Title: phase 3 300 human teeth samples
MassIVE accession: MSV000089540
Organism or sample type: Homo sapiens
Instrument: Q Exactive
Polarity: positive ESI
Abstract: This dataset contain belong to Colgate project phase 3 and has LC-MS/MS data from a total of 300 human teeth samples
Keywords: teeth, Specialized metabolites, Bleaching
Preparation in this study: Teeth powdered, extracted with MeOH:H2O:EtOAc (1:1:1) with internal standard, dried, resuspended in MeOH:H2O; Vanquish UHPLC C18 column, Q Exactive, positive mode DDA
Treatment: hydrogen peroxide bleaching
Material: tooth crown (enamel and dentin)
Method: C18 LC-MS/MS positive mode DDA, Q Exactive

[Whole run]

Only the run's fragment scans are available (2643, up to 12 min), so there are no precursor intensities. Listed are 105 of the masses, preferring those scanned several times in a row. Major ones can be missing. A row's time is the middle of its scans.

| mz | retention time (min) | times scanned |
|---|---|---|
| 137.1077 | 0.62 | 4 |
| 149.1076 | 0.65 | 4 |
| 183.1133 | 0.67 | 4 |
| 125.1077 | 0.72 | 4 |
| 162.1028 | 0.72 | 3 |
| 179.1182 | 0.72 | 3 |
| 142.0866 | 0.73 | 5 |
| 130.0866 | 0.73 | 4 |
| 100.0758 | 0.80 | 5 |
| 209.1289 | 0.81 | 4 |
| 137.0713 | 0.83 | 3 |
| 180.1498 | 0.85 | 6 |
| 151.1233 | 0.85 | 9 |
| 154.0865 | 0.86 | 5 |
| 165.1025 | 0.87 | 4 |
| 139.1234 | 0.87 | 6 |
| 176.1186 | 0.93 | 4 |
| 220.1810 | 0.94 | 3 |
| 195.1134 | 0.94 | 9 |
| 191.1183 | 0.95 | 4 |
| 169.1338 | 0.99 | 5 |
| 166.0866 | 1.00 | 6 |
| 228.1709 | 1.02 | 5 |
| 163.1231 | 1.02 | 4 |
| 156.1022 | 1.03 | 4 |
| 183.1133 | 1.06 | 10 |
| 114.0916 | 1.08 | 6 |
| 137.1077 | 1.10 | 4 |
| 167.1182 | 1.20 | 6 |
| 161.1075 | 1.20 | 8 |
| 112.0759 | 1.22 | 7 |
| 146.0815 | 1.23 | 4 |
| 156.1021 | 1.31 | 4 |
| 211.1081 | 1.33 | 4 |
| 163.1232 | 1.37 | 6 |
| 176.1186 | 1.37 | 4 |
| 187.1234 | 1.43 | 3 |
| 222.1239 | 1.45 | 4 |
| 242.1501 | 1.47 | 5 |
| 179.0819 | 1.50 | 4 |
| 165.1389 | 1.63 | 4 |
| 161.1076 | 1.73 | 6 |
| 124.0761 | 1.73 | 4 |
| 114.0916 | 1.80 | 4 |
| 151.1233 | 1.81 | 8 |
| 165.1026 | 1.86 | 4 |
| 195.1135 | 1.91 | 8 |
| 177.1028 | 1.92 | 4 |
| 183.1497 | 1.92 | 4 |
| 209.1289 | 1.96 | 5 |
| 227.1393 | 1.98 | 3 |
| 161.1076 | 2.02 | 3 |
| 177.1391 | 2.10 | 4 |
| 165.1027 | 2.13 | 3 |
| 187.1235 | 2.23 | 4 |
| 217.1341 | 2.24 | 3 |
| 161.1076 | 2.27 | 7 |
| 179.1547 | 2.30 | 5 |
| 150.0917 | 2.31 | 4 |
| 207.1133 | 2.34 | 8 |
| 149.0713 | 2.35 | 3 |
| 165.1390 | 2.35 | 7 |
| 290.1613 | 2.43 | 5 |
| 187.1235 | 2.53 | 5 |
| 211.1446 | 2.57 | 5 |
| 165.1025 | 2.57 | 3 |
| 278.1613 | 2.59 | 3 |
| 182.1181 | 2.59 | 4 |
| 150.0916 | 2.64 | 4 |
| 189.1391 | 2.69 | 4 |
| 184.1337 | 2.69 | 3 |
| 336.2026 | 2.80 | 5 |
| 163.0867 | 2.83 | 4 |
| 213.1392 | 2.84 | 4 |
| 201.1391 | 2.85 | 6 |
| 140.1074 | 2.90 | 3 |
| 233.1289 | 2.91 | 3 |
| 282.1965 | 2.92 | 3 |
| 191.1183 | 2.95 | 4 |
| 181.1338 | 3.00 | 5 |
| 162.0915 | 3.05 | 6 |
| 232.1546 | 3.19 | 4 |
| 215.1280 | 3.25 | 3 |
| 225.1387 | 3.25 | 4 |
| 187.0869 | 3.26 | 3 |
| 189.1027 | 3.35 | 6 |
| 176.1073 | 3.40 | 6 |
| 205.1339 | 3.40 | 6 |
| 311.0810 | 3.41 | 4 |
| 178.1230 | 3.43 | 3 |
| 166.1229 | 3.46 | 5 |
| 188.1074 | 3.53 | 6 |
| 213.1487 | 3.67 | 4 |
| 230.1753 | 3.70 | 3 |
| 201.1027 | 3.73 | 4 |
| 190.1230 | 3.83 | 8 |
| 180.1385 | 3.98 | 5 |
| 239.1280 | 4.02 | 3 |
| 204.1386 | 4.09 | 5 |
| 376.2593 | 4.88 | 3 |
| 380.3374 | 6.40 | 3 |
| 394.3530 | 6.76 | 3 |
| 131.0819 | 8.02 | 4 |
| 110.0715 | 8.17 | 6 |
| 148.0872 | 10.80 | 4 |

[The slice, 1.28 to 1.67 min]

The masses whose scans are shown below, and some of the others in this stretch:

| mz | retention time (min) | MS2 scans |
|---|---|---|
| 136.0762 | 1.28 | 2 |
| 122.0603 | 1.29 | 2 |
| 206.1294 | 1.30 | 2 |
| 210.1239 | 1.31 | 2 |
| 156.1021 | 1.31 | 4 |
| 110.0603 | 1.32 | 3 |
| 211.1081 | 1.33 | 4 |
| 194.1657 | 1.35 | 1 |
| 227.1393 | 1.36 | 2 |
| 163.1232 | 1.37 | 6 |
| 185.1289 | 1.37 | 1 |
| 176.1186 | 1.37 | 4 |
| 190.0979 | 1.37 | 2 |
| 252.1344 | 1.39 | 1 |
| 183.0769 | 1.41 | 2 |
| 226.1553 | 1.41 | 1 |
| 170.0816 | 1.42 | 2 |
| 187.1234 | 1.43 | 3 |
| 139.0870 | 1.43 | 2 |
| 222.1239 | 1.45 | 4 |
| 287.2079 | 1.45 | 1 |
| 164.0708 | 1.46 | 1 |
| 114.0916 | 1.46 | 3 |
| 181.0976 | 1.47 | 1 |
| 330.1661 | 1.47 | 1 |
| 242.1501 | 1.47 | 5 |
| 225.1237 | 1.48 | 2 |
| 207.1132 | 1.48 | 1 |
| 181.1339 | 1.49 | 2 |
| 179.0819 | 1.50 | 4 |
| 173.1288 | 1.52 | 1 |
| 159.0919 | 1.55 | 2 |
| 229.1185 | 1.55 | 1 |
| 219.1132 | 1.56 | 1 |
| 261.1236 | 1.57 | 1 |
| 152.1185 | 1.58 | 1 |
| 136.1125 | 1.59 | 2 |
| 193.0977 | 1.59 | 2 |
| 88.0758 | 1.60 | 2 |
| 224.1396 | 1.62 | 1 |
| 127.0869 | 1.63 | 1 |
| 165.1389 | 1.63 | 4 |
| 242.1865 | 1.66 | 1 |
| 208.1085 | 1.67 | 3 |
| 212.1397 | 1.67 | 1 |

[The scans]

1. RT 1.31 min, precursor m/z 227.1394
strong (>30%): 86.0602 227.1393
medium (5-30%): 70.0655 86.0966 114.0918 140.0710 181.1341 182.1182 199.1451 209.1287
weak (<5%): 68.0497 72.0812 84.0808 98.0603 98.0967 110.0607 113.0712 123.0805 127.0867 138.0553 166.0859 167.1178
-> Tentatively cyclo(L-Leu-L-4-Hyp), CC(C)CC1NC(=O)C2CC(O)CN2C1=O or a related isomer (C11H18N2O3, [M+H]+). Estimated probability 0.57. Class: Carboxylic acids and derivatives.
Chance of each structure for C11H18N2O3 [M+H]+:
cyclo(L-Leu-L-4-Hyp), CC(C)CC1NC(=O)C2CC(O)CN2C1=O: 19%
CC(C)CC1NC(=O)C2C(O)CCN2C1=O: 9%
CCC(C)C1NC(=O)C2CC(O)CN2C1=O: 4%
something else: 68%
Peaks:
m/z 68.0497 C4H6N+
m/z 70.0655 C4H8N+
m/z 72.0812 C4H10N+
m/z 84.0808 C5H10N+
m/z 86.0602 C4H8NO+
m/z 86.0966 C5H12N+
m/z 98.0603 C5H8NO+
m/z 98.0967 C6H12N+
m/z 110.0607 C6H8NO+
m/z 113.0712 C5H9N2O+
m/z 114.0918 C6H12NO+
m/z 123.0805 C8H11O+
m/z 127.0867 C6H11N2O+
m/z 138.0553 C7H8NO2+ (loss of C4H11NO)
m/z 140.0710 C7H10NO2+ (loss of C4H9NO)
m/z 166.0859 C9H12NO2+ (loss of C2H7NO)
m/z 167.1178 C9H15N2O+ (loss of C2H4O2)
m/z 181.1341 C10H17N2O+ (loss of CH2O2)
m/z 182.1182 C10H16NO2+ (loss of CH3NO)
m/z 199.1451 C10H19N2O2+ (loss of CO)
m/z 209.1287 C11H17N2O2+ (loss of H2O)
m/z 227.1393 C11H19N2O3+ (precursor)

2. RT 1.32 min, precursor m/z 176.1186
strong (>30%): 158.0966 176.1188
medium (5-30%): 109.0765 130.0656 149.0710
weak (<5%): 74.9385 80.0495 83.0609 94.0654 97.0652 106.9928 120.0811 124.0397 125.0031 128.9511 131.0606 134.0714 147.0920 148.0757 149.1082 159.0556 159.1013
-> The ion is C10H14N3+. This scan alone may not settle the call.

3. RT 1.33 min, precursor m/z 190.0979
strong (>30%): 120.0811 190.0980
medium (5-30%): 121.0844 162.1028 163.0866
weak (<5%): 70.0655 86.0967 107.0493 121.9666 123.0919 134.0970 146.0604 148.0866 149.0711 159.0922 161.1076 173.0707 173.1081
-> Tentative composition C10H12N3O+. This scan alone may not settle the call. Estimated probability 0.85.
Peaks:
m/z 70.0655 C4H8N+
m/z 107.0493 C7H7O+ (loss of C3H5N3)
m/z 120.0811 C8H10N+ (loss of C2H2N2O)
m/z 134.0970 C9H12N+ (loss of CN2O)
m/z 162.1028 C9H12N3+ (loss of CO)
m/z 163.0866 C9H11N2O+ (loss of HCN)
m/z 190.0980 C10H12N3O+ (precursor)

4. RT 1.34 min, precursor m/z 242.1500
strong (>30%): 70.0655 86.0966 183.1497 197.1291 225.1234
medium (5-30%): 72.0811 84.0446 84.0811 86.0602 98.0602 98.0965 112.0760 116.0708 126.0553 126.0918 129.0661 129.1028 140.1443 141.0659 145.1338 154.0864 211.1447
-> The ion is C11H20N3O3+. Estimated probability 0.98. Class: Carboxylic acids and derivatives.
Chance of each structure for C11H19N3O3 [M+H]+:
CC(C)CC1NC(=O)C(CCC(N)=O)NC1=O: 12%
something else: 88%
Peaks:
m/z 70.0655 C4H8N+
m/z 72.0811 C4H10N+
m/z 84.0446 C4H6NO+
m/z 84.0811 C5H10N+
m/z 86.0602 C4H8NO+
m/z 86.0966 C5H12N+
m/z 98.0602 C5H8NO+
m/z 98.0965 C6H12N+
m/z 112.0760 C6H10NO+
m/z 116.0708 C5H10NO2+
m/z 126.0553 C6H8NO2+
m/z 126.0918 C7H12NO+
m/z 129.0661 C5H9N2O2+
m/z 129.1028 C6H13N2O+
m/z 140.1443 C9H18N+
m/z 141.0659 C6H9N2O2+
m/z 145.1338 C7H17N2O+ (loss of C4H3NO2)
m/z 154.0864 C8H12NO2+ (loss of C3H8N2O)
m/z 183.1497 C10H19N2O+ (loss of CHNO2)
m/z 197.1291 C10H17N2O2+ (loss of CH3NO)
m/z 225.1234 C11H17N2O3+ (loss of NH3)

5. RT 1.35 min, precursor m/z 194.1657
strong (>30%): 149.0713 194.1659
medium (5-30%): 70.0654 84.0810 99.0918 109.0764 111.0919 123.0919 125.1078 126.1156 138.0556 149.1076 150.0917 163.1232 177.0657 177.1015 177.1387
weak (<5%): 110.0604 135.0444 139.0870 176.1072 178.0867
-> Tentative composition C11H20N3+. This ion alone may not settle the call. Estimated probability 0.79.
Peaks:
m/z 70.0654 C4H8N+
m/z 84.0810 C5H10N+
m/z 99.0918 C5H11N2+ (loss of C6H9N)
m/z 109.0764 C6H9N2+ (loss of C5H11N)
m/z 111.0919 C6H11N2+ (loss of C5H9N)
m/z 123.0919 C7H11N2+ (loss of C4H9N)
m/z 125.1078 C7H13N2+ (loss of C4H7N)
m/z 149.1076 C9H13N2+ (loss of C2H7N)
m/z 163.1232 C10H15N2+ (loss of CH5N)
m/z 177.1387 C11H17N2+ (loss of NH3)
m/z 194.1659 C11H20N3+ (precursor)

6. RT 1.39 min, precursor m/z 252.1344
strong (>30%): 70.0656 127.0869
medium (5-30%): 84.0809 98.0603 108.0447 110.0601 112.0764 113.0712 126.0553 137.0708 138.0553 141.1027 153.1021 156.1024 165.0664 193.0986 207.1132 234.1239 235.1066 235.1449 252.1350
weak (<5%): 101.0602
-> Likely formula C12H17N3O3 ([M+H]+, ion C12H18N3O3+). Estimated probability 0.86.
Peaks:
m/z 70.0656 C4H8N+
m/z 84.0809 C5H10N+
m/z 98.0603 C5H8NO+
m/z 101.0602 C5H9O2+
m/z 108.0447 C6H6NO+
m/z 110.0601 C6H8NO+
m/z 112.0764 C6H10NO+
m/z 113.0712 C5H9N2O+
m/z 126.0553 C6H8NO2+
m/z 127.0869 C6H11N2O+
m/z 137.0708 C7H9N2O+
m/z 138.0553 C7H8NO2+
m/z 141.1027 C7H13N2O+
m/z 153.1021 C8H13N2O+ (loss of C4H5NO2)
m/z 156.1024 C8H14NO2+ (loss of C4H4N2O)
m/z 165.0664 C8H9N2O2+ (loss of C4H9NO)
m/z 193.0986 C10H13N2O2+ (loss of C2H5NO)
m/z 207.1132 C11H15N2O2+ (loss of CH3NO)
m/z 234.1239 C12H16N3O2+ (loss of H2O)
m/z 252.1350 C12H18N3O3+ (precursor)

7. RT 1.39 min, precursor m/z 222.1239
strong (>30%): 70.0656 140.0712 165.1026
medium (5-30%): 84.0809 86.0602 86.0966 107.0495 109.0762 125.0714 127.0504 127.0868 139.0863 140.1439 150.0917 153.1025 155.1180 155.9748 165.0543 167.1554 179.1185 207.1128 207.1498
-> Tentative composition C11H16N3O2+. Estimated probability 0.88.
Peaks:
m/z 70.0656 C4H8N+
m/z 84.0809 C5H10N+
m/z 86.0602 C4H8NO+
m/z 86.0966 C5H12N+
m/z 107.0495 C7H7O+
m/z 109.0762 C6H9N2+
m/z 125.0714 C6H9N2O+ (loss of C5H7NO)
m/z 127.0504 C5H7N2O2+ (loss of C6H9N)
m/z 127.0868 C6H11N2O+ (loss of C5H5NO)
m/z 139.0863 C7H11N2O+ (loss of C4H5NO)
m/z 140.0712 C7H10NO2+ (loss of C4H6N2)
m/z 150.0917 C9H12NO+ (loss of C2H4N2O)
m/z 153.1025 C8H13N2O+ (loss of C3H3NO)
m/z 155.1180 C8H15N2O+ (loss of C3HNO)
m/z 165.1026 C9H13N2O+ (loss of C2H3NO)
m/z 179.1185 C10H15N2O+ (loss of HNCO)

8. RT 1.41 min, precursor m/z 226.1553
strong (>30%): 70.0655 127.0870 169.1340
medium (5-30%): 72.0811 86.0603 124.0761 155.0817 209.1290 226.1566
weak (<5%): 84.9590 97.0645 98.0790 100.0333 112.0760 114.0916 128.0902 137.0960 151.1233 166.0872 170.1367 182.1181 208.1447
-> Likely formula C11H19N3O2 ([M+H]+, ion C11H20N3O2+). Estimated probability 0.95. Class: Carboxylic acids and derivatives.
Chance of each structure for C11H19N3O2 [M+H]+:
NCC(=O)N1CCCC1C(=O)N1CCCC1 (in silico): 19%
something else: 81%
Peaks:
m/z 70.0655 C4H8N+
m/z 72.0811 C4H10N+
m/z 86.0603 C4H8NO+
m/z 97.0645 C6H9O+
m/z 124.0761 C7H10NO+
m/z 127.0870 C6H11N2O+ (loss of C5H9NO)
m/z 155.0817 C7H11N2O2+ (loss of C4H9N)
m/z 169.1340 C9H17N2O+ (loss of C2H3NO)
m/z 208.1447 C11H18N3O+ (loss of H2O)
m/z 209.1290 C11H17N2O2+ (loss of NH3)
m/z 226.1566 C11H20N3O2+ (precursor)

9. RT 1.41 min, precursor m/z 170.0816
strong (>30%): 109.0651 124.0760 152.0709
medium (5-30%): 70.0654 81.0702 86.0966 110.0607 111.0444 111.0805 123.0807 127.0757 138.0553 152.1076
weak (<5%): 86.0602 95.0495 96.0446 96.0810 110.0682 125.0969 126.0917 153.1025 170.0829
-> The ion is C8H12NO3+. Estimated probability 1.00.
Peaks:
m/z 70.0654 C4H8N+
m/z 81.0702 C6H9+ (loss of C2H3NO3)
m/z 86.0966 C5H12N+ (loss of C3O3)
m/z 95.0495 C6H7O+ (loss of C2H5NO2)
m/z 109.0651 C7H9O+ (loss of CH3NO2)
m/z 110.0607 C6H8NO+ (loss of C2H4O2)
m/z 111.0444 C6H7O2+ (loss of C2H5NO)
m/z 111.0805 C7H11O+ (loss of CHNO2)
m/z 124.0760 C7H10NO+ (loss of CH2O2)
m/z 127.0757 C7H11O2+ (loss of HNCO)
m/z 138.0553 C7H8NO2+ (loss of CH4O)
m/z 152.0709 C8H10NO2+ (loss of H2O)
m/z 170.0829 C8H12NO3+ (precursor)

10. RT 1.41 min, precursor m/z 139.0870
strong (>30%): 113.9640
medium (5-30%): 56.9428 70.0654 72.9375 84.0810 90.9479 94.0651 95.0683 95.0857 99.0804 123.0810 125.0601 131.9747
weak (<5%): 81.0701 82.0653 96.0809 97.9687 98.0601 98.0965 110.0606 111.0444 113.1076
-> Tentative composition C7H11N2O+. This scan alone may not settle the call. Much of the strong signal is not assigned to this ion.

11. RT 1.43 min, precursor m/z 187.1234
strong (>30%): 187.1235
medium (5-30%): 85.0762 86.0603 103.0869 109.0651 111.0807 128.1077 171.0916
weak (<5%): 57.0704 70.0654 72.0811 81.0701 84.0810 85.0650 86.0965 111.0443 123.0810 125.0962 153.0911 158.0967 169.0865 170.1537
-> Tentative composition C12H15N2+. The call may need more than this one scan.

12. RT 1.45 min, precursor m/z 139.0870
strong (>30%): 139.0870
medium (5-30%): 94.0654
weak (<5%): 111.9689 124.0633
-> The ion is C7H11N2O+. Estimated probability 0.93.
Chance of each structure for C7H10N2O [M+H]+:
2,4-Diaminoanisole, COc1ccc(N)cc1N: 20%
something else: 80%
Peaks:
m/z 94.0654 C6H8N+ (loss of CH3NO)
m/z 124.0633 C6H8N2O+•
m/z 139.0870 C7H11N2O+ (precursor)

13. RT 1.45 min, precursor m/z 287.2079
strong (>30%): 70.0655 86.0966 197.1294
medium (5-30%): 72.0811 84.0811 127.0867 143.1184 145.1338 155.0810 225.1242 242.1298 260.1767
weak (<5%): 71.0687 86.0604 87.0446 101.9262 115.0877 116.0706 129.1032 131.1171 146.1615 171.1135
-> Low-mass fragments fit 145.1338 C7H17N2O+, 143.1184 C7H15N2O+, 127.0867 C6H11N2O+, 86.0966 C5H12N+, 84.0811 C5H10N+, 72.0811 C4H10N+, 70.0655 C4H8N+. Candidate ion formulas, none certain: C13H27N4O3+, score 0.41.

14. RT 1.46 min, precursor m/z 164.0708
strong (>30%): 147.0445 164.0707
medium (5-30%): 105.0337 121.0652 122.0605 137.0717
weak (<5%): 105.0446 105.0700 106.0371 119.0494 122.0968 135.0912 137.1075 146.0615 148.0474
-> The ion is C9H10NO2+. Estimated probability 1.00.
Peaks:
m/z 105.0337 C7H5O+ (loss of C2H5NO)
m/z 121.0652 C8H9O+ (loss of HNCO)
m/z 122.0605 C7H8NO+ (loss of C2H2O)
m/z 147.0445 C9H7O2+ (loss of NH3)
m/z 164.0707 C9H10NO2+ (precursor)

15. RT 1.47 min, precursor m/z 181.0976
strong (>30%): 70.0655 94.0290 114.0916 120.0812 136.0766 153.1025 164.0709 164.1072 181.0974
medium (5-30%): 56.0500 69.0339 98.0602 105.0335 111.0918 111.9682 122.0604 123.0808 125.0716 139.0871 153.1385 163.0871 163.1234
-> The ion is C9H13N2O2+. Estimated probability 0.99.
Peaks:
m/z 56.0500 C3H6N+
m/z 69.0339 C4H5O+
m/z 70.0655 C4H8N+
m/z 94.0290 C5H4NO+ (loss of C4H9NO)
m/z 98.0602 C5H8NO+ (loss of C4H5NO)
m/z 105.0335 C7H5O+ (loss of C2H8N2O)
m/z 111.0918 C6H11N2+ (loss of C3H2O2)
m/z 114.0916 C6H12NO+ (loss of C3HNO)
m/z 120.0812 C8H10N+ (loss of CH3NO2)
m/z 122.0604 C7H8NO+ (loss of C2H5NO)
m/z 123.0808 C8H11O+ (loss of CH2N2O)
m/z 125.0716 C6H9N2O+ (loss of C3H4O)
m/z 136.0766 C8H10NO+ (loss of CH3NO)
m/z 139.0871 C7H11N2O+ (loss of C2H2O)
m/z 153.1025 C8H13N2O+ (loss of CO)
m/z 163.0871 C9H11N2O+ (loss of H2O)
m/z 164.0709 C9H10NO2+ (loss of NH3)
m/z 181.0974 C9H13N2O2+ (precursor)

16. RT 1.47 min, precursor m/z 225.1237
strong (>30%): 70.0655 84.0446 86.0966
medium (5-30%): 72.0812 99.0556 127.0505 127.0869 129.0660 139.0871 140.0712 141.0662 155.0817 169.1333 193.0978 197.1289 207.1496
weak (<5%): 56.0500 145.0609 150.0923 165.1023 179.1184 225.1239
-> The ion is C11H17N2O3+. Estimated probability 0.99.
Peaks:
m/z 56.0500 C3H6N+
m/z 70.0655 C4H8N+
m/z 72.0812 C4H10N+
m/z 84.0446 C4H6NO+
m/z 86.0966 C5H12N+
m/z 99.0556 C4H7N2O+
m/z 127.0505 C5H7N2O2+ (loss of C6H10O)
m/z 127.0869 C6H11N2O+ (loss of C5H6O2)
m/z 129.0660 C5H9N2O2+ (loss of C6H8O)
m/z 139.0871 C7H11N2O+ (loss of C4H6O2)
m/z 140.0712 C7H10NO2+ (loss of C4H7NO)
m/z 141.0662 C6H9N2O2+ (loss of C5H8O)
m/z 150.0923 C9H12NO+ (loss of C2H5NO2)
m/z 155.0817 C7H11N2O2+ (loss of C4H6O)
m/z 165.1023 C9H13N2O+ (loss of C2H4O2)
m/z 169.1333 C9H17N2O+ (loss of C2O2)
m/z 179.1184 C10H15N2O+ (loss of CH2O2)
m/z 193.0978 C10H13N2O2+ (loss of CH4O)
m/z 197.1289 C10H17N2O2+ (loss of CO)
m/z 225.1239 C11H17N2O3+ (precursor)

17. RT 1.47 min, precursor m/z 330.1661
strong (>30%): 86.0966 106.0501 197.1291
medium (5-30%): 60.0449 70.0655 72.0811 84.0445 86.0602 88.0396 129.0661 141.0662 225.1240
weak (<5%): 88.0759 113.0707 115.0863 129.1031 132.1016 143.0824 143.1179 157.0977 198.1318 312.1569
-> The ion is C14H24N3O6+. Estimated probability 1.00. Class: Carboxylic acids and derivatives.
Chance of each structure:
Glu-Leu-Ser, CC(C)CC(NC(=O)C(N)CCC(=O)O)C(=O)NC(CO)C(=O)O as [M+H-H2O]+: 12%
CC(C)CC(NC(=O)C1CCC(=O)N1)C(=O)NC(CO)C(=O)O as [M+H]+ (in silico): 7%
Glu-Ile-Ser, CCC(C)C(NC(=O)C(N)CCC(=O)O)C(=O)NC(CO)C(=O)O as [M+H-H2O]+: 4%
something else: 77%
Peaks:
m/z 60.0449 C2H6NO+
m/z 70.0655 C4H8N+
m/z 72.0811 C4H10N+
m/z 84.0445 C4H6NO+
m/z 86.0602 C4H8NO+
m/z 86.0966 C5H12N+
m/z 88.0396 C3H6NO2+
m/z 88.0759 C4H10NO+
m/z 106.0501 C3H8NO3+
m/z 115.0863 C5H11N2O+
m/z 129.0661 C5H9N2O2+
m/z 141.0662 C6H9N2O2+
m/z 197.1291 C10H17N2O2+
m/z 225.1240 C11H17N2O3+

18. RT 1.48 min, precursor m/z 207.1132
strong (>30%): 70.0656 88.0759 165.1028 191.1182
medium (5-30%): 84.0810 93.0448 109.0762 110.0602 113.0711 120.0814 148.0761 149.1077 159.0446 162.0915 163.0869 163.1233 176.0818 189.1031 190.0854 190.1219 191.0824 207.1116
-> Likely formula C11H14N2O2 ([M+H]+, ion C11H15N2O2+). Estimated probability 0.83.
Peaks:
m/z 70.0656 C4H8N+
m/z 84.0810 C5H10N+
m/z 88.0759 C4H10NO+
m/z 93.0448 C5H5N2+
m/z 109.0762 C6H9N2+ (loss of C5H6O2)
m/z 110.0602 C6H8NO+ (loss of C5H7NO)
m/z 113.0711 C5H9N2O+ (loss of C6H6O)
m/z 120.0814 C8H10N+ (loss of C3H5NO2)
m/z 148.0761 C9H10NO+ (loss of C2H5NO)
m/z 149.1077 C9H13N2+ (loss of C2H2O2)
m/z 162.0915 C10H12NO+ (loss of CH3NO)
m/z 163.0869 C9H11N2O+ (loss of C2H4O)
m/z 163.1233 C10H15N2+ (loss of CO2)
m/z 165.1028 C9H13N2O+ (loss of C2H2O)
m/z 189.1031 C11H13N2O+ (loss of H2O)
m/z 191.0824 C10H11N2O2+ (loss of CH4)
m/z 207.1116 C11H15N2O2+ (precursor)

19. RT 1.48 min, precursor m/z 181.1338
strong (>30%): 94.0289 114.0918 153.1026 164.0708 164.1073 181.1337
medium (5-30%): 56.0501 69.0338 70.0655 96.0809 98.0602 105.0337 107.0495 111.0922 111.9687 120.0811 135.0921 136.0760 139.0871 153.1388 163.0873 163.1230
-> Likely formula C10H16N2O ([M+H]+, ion C10H17N2O+). Estimated probability 0.72.
Peaks:
m/z 56.0501 C3H6N+
m/z 69.0338 C4H5O+
m/z 70.0655 C4H8N+
m/z 94.0289 C5H4NO+ (loss of C5H13N)
m/z 96.0809 C6H10N+ (loss of C4H7NO)
m/z 98.0602 C5H8NO+ (loss of C5H9N)
m/z 107.0495 C7H7O+ (loss of C3H10N2)
m/z 111.0922 C6H11N2+ (loss of C4H6O)
m/z 114.0918 C6H12NO+ (loss of C4H5N)
m/z 120.0811 C8H10N+ (loss of C2H7NO)
m/z 135.0921 C8H11N2+ (loss of C2H6O)
m/z 136.0760 C8H10NO+ (loss of C2H7N)
m/z 139.0871 C7H11N2O+ (loss of C3H6)
m/z 153.1026 C8H13N2O+ (loss of C2H4)
m/z 153.1388 C9H17N2+ (loss of CO)
m/z 163.1230 C10H15N2+ (loss of H2O)
m/z 164.1073 C10H14NO+ (loss of NH3)
m/z 181.1337 C10H17N2O+ (precursor)

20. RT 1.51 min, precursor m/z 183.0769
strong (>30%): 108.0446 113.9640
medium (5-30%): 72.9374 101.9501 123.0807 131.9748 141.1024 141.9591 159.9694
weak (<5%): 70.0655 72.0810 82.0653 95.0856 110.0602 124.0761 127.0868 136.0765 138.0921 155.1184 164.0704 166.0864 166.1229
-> Likely formula C8H10N2O3 ([M+H]+, ion C8H11N2O3+). Estimated probability 0.87.
Peaks:
m/z 108.0446 C6H6NO+ (loss of C2H5NO2)

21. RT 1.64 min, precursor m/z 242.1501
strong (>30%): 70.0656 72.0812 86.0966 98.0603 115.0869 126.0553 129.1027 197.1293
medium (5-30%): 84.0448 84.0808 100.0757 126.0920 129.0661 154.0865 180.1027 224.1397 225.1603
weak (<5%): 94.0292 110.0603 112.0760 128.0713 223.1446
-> Tentative composition C11H20N3O3+. Estimated probability 0.90.
Peaks:
m/z 70.0656 C4H8N+
m/z 72.0812 C4H10N+
m/z 84.0448 C4H6NO+
m/z 84.0808 C5H10N+
m/z 86.0966 C5H12N+
m/z 94.0292 C5H4NO+
m/z 98.0603 C5H8NO+
m/z 100.0757 C5H10NO+
m/z 110.0603 C6H8NO+
m/z 112.0760 C6H10NO+
m/z 115.0869 C5H11N2O+
m/z 126.0553 C6H8NO2+
m/z 126.0920 C7H12NO+
m/z 128.0713 C6H10NO2+
m/z 129.0661 C5H9N2O2+
m/z 129.1027 C6H13N2O+
m/z 154.0865 C8H12NO2+ (loss of C3H8N2O)
m/z 180.1027 C10H14NO2+ (loss of CH6N2O)
m/z 197.1293 C10H17N2O2+ (loss of CH3NO)
m/z 224.1397 C11H18N3O2+ (loss of H2O)

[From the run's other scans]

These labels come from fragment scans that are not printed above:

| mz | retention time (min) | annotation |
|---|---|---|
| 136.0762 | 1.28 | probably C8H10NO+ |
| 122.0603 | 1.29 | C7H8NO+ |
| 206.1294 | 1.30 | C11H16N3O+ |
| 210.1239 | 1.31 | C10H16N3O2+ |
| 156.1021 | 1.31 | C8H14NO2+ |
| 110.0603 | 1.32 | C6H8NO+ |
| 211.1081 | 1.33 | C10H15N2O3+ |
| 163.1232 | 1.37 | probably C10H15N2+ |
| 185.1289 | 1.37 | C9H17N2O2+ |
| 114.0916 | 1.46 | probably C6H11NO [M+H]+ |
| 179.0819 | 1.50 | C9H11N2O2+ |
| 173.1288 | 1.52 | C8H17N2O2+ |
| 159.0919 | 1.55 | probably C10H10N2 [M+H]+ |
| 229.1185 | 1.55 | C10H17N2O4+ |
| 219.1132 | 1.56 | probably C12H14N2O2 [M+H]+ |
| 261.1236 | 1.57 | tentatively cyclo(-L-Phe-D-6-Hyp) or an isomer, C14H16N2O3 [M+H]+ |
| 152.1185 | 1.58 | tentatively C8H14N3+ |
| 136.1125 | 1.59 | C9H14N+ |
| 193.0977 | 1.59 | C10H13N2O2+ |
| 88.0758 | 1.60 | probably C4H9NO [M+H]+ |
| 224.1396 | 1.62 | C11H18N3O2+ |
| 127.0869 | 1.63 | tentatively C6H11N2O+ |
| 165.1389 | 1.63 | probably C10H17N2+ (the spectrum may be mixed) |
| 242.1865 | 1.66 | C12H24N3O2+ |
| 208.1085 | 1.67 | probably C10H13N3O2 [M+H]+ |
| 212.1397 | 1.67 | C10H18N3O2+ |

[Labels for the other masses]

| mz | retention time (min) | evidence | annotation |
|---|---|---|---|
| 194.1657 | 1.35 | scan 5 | tentatively C11H20N3+ |
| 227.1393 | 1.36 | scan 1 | tentatively cyclo(L-Leu-L-4-Hyp) or an isomer, C11H18N2O3 [M+H]+ |
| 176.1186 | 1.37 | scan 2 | probably C10H14N3+ |
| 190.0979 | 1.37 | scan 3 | tentatively C10H12N3O+ |
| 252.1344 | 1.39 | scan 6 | probably C12H17N3O3 [M+H]+ |
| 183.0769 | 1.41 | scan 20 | probably C8H10N2O3 [M+H]+ |
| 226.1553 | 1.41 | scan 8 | probably C11H19N3O2 [M+H]+ |
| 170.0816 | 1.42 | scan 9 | C8H12NO3+ |
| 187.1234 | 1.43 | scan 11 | tentatively C12H15N2+ |
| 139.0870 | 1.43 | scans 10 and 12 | tentatively C7H11N2O+ (the spectrum may be mixed) |
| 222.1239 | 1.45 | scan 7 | tentatively C11H16N3O2+ |
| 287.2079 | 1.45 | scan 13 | unassigned |
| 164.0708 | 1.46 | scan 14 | C9H10NO2+ |
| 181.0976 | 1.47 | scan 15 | C9H13N2O2+ |
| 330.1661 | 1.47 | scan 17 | C14H24N3O6+ |
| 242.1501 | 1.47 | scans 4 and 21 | C11H20N3O3+ |
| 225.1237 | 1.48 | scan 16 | C11H17N2O3+ |
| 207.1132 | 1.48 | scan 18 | probably C11H14N2O2 [M+H]+ |
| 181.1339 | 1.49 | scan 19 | probably C10H16N2O [M+H]+ |